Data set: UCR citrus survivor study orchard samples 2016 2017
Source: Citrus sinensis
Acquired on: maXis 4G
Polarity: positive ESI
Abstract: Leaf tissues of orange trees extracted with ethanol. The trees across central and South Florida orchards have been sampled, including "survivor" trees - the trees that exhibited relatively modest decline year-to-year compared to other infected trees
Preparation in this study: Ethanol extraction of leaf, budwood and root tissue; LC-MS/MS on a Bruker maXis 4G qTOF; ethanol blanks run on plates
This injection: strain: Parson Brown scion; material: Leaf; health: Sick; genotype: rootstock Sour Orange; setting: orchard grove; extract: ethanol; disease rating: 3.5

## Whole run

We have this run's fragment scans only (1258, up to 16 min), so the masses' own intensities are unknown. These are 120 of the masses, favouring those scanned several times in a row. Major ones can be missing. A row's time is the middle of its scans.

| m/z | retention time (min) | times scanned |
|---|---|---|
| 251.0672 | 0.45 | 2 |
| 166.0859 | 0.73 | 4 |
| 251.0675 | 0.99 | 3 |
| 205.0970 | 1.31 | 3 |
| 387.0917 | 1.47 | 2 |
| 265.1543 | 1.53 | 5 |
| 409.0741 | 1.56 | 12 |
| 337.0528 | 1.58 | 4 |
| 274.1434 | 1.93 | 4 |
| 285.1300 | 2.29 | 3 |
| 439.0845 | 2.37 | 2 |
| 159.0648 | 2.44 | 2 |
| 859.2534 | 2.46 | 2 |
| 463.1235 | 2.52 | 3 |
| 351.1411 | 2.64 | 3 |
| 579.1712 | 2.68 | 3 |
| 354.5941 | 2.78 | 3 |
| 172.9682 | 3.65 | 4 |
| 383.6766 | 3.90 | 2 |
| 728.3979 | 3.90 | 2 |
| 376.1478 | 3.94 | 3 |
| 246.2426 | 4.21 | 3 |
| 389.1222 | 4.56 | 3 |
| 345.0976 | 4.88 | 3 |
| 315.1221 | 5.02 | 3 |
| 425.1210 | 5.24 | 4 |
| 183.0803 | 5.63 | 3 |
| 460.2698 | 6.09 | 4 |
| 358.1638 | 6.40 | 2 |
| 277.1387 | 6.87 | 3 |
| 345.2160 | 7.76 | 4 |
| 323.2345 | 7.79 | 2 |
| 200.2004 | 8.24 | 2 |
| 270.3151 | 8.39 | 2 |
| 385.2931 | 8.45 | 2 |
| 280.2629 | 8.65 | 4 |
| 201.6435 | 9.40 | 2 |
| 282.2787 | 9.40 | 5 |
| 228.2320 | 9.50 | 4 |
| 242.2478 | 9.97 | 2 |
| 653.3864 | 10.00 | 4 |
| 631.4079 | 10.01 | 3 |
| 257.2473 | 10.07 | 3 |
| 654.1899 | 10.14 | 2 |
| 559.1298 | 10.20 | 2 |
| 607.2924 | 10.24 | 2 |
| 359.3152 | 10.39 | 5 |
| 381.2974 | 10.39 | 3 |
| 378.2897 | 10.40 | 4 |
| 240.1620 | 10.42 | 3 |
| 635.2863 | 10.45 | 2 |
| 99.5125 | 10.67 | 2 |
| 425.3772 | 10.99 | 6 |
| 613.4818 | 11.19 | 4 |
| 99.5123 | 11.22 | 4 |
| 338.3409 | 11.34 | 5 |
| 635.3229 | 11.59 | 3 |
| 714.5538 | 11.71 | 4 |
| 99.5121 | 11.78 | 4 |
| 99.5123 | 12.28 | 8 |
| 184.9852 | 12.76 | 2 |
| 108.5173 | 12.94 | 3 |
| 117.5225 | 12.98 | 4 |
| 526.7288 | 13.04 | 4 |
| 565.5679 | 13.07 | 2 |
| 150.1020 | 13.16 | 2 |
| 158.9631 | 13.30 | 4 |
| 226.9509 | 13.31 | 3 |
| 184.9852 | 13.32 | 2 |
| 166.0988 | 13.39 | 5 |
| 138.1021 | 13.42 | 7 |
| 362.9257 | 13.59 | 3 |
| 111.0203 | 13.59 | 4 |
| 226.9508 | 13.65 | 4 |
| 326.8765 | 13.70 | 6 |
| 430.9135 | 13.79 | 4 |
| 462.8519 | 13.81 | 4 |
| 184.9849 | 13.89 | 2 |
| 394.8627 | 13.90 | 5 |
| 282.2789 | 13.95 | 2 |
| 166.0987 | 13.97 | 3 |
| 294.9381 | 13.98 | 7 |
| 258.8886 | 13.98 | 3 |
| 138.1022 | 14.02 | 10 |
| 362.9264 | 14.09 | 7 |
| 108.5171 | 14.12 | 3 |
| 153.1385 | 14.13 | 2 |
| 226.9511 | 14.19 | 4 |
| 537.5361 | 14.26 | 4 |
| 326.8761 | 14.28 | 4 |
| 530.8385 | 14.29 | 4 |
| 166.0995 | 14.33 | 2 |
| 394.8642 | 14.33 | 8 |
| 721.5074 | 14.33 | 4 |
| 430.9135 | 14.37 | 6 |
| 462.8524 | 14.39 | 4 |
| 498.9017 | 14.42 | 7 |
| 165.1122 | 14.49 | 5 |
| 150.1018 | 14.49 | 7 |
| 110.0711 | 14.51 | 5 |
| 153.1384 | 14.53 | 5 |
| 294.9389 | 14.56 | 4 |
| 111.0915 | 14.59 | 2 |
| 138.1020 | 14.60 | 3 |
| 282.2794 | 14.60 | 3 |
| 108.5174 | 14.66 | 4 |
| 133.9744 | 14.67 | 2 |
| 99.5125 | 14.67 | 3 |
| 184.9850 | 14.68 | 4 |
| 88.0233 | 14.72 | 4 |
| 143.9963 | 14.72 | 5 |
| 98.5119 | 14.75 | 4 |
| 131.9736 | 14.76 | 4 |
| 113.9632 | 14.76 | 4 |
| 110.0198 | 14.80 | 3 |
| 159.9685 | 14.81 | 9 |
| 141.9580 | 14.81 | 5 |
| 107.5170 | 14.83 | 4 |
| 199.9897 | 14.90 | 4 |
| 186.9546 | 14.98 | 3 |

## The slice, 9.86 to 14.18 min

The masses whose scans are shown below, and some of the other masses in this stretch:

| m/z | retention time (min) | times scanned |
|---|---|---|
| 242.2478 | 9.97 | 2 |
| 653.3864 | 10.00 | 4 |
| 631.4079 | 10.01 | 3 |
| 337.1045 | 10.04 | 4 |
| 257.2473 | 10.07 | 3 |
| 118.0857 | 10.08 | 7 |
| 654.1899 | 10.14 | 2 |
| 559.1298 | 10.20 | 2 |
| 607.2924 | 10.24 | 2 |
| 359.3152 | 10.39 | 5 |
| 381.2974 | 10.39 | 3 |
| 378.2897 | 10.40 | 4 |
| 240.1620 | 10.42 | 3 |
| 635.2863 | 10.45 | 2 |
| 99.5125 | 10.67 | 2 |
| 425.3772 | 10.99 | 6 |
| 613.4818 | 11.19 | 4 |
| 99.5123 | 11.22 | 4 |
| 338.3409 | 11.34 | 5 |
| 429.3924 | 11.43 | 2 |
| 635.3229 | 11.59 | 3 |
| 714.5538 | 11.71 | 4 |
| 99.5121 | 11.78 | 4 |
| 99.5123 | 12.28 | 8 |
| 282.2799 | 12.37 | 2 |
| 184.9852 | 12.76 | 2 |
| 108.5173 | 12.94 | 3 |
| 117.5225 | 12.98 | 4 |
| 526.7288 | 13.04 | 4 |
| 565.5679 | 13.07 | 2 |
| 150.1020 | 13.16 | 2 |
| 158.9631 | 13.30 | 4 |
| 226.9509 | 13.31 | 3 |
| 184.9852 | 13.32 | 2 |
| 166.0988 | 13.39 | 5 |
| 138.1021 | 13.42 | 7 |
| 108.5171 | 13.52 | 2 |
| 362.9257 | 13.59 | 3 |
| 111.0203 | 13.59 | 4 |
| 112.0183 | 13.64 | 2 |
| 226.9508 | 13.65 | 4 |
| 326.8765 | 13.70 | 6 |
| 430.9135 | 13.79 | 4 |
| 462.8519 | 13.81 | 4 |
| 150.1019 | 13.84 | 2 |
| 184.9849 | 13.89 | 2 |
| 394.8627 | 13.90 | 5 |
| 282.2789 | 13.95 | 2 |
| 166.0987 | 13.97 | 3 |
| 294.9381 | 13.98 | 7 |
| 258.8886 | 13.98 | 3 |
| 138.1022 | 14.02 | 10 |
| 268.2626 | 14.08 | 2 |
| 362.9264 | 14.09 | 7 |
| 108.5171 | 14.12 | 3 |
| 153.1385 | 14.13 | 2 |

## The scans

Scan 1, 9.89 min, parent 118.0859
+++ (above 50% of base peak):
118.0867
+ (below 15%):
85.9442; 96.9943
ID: Best ion formula, uncertain: C5H12NO2+. A better scan would help confirm this.

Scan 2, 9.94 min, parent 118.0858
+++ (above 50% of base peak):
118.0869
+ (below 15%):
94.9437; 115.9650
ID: Ion formula C5H12NO2+; adduct and structure open. A better scan would help confirm this.

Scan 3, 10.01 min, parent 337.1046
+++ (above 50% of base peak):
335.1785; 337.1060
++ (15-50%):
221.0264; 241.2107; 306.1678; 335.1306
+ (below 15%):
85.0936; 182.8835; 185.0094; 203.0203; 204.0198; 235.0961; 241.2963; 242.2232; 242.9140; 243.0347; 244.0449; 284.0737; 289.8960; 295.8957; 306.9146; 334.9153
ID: Best ion formula, uncertain: C18H18NaO5+. A better scan would help confirm this. Much of the strong signal is not assigned to this ion.

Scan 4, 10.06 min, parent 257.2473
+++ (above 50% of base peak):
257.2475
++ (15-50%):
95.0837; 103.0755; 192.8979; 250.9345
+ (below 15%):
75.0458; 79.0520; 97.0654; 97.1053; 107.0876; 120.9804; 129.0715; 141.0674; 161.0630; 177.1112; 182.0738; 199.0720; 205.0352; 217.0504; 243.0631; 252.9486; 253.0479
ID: Best ion formula, uncertain: C16H33O2+. Much of the strong signal is not assigned to this ion.

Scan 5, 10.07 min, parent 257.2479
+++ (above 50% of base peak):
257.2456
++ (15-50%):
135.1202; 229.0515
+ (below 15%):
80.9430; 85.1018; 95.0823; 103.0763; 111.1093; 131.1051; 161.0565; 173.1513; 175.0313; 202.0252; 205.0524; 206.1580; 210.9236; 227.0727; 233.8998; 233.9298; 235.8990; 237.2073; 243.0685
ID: Best ion formula, uncertain: C16H33O2+.

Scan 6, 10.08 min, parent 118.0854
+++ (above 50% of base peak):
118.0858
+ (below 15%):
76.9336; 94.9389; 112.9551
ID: Ion formula C5H12NO2+; adduct and structure open. A better scan would help confirm this.

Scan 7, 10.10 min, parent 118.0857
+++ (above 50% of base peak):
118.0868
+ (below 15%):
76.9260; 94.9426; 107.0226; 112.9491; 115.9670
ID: Best ion formula, uncertain: C5H12NO2+.

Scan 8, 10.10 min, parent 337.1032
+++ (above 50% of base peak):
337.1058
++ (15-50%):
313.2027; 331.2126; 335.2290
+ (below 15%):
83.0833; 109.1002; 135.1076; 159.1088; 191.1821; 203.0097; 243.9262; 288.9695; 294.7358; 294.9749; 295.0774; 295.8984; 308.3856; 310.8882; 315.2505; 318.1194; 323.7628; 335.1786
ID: Best ion formula, uncertain: C18H18NaO5+. A better scan would help confirm this.

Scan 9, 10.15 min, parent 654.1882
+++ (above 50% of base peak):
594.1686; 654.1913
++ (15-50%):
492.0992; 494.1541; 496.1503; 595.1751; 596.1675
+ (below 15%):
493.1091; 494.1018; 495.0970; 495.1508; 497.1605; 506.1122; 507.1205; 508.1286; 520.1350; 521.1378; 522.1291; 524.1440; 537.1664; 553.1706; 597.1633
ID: Precursor loses C2H4O2 to 594.1686, C6H10O4 to 508.1286.

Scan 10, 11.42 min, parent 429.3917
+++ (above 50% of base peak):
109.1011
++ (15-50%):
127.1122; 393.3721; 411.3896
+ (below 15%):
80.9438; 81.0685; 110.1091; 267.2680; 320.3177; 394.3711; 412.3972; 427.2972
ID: Ion C26H53O4+, likely [M+H]+ of C26H52O4; structure open. Likely class: Fatty Acyls.
Peaks: m/z 81.0685 C6H9+; m/z 109.1011 C8H13+; m/z 127.1122 C8H15O+; m/z 267.2680 C18H35O+; m/z 393.3721 C26H49O2+ (loss of 2 H2O)

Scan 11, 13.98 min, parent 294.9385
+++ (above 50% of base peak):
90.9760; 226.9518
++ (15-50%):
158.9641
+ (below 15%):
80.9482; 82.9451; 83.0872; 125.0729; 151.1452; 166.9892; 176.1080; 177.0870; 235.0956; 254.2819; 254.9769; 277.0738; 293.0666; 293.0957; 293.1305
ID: Likely salt cluster ion.

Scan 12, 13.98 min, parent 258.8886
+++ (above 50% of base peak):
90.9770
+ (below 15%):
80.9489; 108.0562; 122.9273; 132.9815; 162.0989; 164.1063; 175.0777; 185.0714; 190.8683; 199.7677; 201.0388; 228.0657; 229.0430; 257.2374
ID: Probably not a sample metabolite as such: salt cluster ion, CH5O4Cl2Na3K+. A better scan would help confirm this.

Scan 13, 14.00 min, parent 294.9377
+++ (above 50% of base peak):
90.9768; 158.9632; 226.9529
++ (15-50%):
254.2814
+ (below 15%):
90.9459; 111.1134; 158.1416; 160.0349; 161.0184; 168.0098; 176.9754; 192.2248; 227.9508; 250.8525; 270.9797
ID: Likely salt cluster ion.

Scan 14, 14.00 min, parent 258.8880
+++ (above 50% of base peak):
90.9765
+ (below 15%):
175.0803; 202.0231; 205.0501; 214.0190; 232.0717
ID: Probably not a sample metabolite as such: salt cluster ion, CH5O4Cl2Na3K+. A better scan would help confirm this.

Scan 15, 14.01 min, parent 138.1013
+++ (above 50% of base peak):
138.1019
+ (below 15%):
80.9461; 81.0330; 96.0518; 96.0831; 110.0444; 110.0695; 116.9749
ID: Best ion formula, uncertain: C7H12N3+. A better scan would help confirm this.

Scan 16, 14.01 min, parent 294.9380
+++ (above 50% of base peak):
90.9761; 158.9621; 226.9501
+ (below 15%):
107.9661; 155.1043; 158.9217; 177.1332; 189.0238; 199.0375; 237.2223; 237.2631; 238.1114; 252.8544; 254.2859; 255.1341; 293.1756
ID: Likely salt cluster ion.

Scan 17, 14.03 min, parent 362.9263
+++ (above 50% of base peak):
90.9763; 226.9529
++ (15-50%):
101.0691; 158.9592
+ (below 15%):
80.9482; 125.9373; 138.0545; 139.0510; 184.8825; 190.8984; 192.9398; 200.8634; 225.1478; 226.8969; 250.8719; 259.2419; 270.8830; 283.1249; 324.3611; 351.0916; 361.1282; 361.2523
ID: Likely salt cluster ion. A better scan would help confirm this.

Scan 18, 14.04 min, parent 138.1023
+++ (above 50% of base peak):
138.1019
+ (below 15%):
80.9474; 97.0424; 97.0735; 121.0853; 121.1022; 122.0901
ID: Best ion formula, uncertain: C7H12N3+.

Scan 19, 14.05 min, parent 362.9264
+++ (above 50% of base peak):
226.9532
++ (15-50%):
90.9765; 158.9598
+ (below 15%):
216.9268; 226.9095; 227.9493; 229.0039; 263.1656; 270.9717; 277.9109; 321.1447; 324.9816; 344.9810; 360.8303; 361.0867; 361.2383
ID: Likely salt cluster ion.

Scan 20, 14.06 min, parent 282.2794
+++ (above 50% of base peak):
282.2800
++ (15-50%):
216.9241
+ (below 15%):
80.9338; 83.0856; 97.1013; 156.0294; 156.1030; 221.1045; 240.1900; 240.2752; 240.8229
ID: Ion formula C18H36NO+; adduct and structure open.

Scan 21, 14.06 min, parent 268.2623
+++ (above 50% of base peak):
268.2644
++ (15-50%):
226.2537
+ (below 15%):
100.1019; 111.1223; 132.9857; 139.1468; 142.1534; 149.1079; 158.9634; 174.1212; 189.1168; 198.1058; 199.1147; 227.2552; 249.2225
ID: Best ion formula, uncertain: C17H34NO+. A better scan would help confirm this.

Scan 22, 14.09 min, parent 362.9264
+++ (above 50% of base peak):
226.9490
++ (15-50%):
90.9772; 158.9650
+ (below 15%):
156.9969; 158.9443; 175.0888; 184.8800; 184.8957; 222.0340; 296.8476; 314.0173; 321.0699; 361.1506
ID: Likely salt cluster ion.

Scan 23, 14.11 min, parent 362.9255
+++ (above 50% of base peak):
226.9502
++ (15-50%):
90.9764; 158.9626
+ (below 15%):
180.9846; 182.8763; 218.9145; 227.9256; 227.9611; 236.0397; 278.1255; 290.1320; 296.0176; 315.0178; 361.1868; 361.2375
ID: Likely salt cluster ion.

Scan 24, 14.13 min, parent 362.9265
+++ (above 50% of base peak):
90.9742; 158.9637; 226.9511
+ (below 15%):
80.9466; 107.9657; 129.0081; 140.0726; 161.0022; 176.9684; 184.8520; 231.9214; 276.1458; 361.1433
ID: Likely salt cluster ion.

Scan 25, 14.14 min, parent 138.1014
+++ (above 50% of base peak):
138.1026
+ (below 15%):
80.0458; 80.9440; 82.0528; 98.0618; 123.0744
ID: Best ion formula, uncertain: C7H12N3+. A better scan would help confirm this.

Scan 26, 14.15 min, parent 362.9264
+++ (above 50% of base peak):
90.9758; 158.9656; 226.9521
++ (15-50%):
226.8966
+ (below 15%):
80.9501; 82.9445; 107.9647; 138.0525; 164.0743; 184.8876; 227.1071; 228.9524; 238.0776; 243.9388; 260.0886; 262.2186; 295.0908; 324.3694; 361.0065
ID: Likely salt cluster ion.

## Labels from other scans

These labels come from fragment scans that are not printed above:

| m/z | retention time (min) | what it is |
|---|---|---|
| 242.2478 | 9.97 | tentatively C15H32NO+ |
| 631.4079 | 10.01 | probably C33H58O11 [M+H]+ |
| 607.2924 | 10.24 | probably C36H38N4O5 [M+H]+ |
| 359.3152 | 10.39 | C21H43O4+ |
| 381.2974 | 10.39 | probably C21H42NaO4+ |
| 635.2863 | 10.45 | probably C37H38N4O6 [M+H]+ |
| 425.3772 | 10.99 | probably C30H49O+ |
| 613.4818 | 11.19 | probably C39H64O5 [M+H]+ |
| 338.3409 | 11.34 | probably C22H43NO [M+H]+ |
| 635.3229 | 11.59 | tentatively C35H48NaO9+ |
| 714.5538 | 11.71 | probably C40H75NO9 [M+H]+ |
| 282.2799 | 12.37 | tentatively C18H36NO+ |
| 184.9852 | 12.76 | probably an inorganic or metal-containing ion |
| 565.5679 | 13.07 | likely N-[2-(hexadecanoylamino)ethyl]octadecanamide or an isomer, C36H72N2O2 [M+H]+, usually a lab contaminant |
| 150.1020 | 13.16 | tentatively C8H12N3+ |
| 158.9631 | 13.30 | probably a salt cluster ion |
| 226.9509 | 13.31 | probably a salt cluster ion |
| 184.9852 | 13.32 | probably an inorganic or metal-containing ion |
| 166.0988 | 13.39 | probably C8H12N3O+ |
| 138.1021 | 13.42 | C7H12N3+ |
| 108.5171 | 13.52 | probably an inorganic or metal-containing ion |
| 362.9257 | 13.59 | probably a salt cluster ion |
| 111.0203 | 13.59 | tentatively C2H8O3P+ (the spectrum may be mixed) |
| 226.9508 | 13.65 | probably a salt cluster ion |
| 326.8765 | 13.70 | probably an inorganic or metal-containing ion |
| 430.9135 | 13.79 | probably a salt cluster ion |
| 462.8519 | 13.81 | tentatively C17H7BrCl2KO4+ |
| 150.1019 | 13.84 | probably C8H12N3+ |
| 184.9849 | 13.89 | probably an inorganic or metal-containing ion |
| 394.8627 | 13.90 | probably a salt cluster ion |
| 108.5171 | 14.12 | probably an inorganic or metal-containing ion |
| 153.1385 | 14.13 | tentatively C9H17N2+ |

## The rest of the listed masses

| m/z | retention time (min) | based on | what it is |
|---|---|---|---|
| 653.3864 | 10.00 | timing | probably [M+Na]+ of the molecule that gives 631.4079 (C33H58O11) |
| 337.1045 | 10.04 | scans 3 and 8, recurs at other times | tentatively C18H18NaO5+ (the spectrum may be mixed) (perhaps background, or a peak's tail) |
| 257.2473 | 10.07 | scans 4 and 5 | tentatively C16H33O2+ (the spectrum may be mixed) |
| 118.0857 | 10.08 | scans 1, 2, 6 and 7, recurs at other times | tentatively C5H12NO2+ (perhaps background, or a peak's tail) |
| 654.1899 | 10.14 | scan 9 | no label |
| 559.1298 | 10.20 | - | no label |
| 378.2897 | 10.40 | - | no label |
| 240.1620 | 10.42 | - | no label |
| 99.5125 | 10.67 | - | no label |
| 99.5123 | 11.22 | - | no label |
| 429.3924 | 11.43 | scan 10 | probably C26H52O4 [M+H]+ |
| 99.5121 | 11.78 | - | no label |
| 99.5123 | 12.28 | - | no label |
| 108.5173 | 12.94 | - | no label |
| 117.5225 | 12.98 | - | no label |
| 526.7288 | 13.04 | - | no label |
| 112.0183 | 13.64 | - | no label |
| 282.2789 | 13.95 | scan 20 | probably C18H36NO+ |
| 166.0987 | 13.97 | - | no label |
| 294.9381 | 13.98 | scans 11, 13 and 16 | probably a salt cluster ion |
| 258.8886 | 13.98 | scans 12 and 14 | probably a salt cluster ion |
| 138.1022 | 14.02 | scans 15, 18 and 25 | tentatively C7H12N3+ |
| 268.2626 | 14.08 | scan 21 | tentatively C17H34NO+ |
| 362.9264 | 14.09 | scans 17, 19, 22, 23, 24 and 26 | probably a salt cluster ion |

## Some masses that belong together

- At 10.01 min, 2 masses probably come from one molecule, C33H58O11: 631.4079 [M+H]+ and 653.3864 [M+Na]+.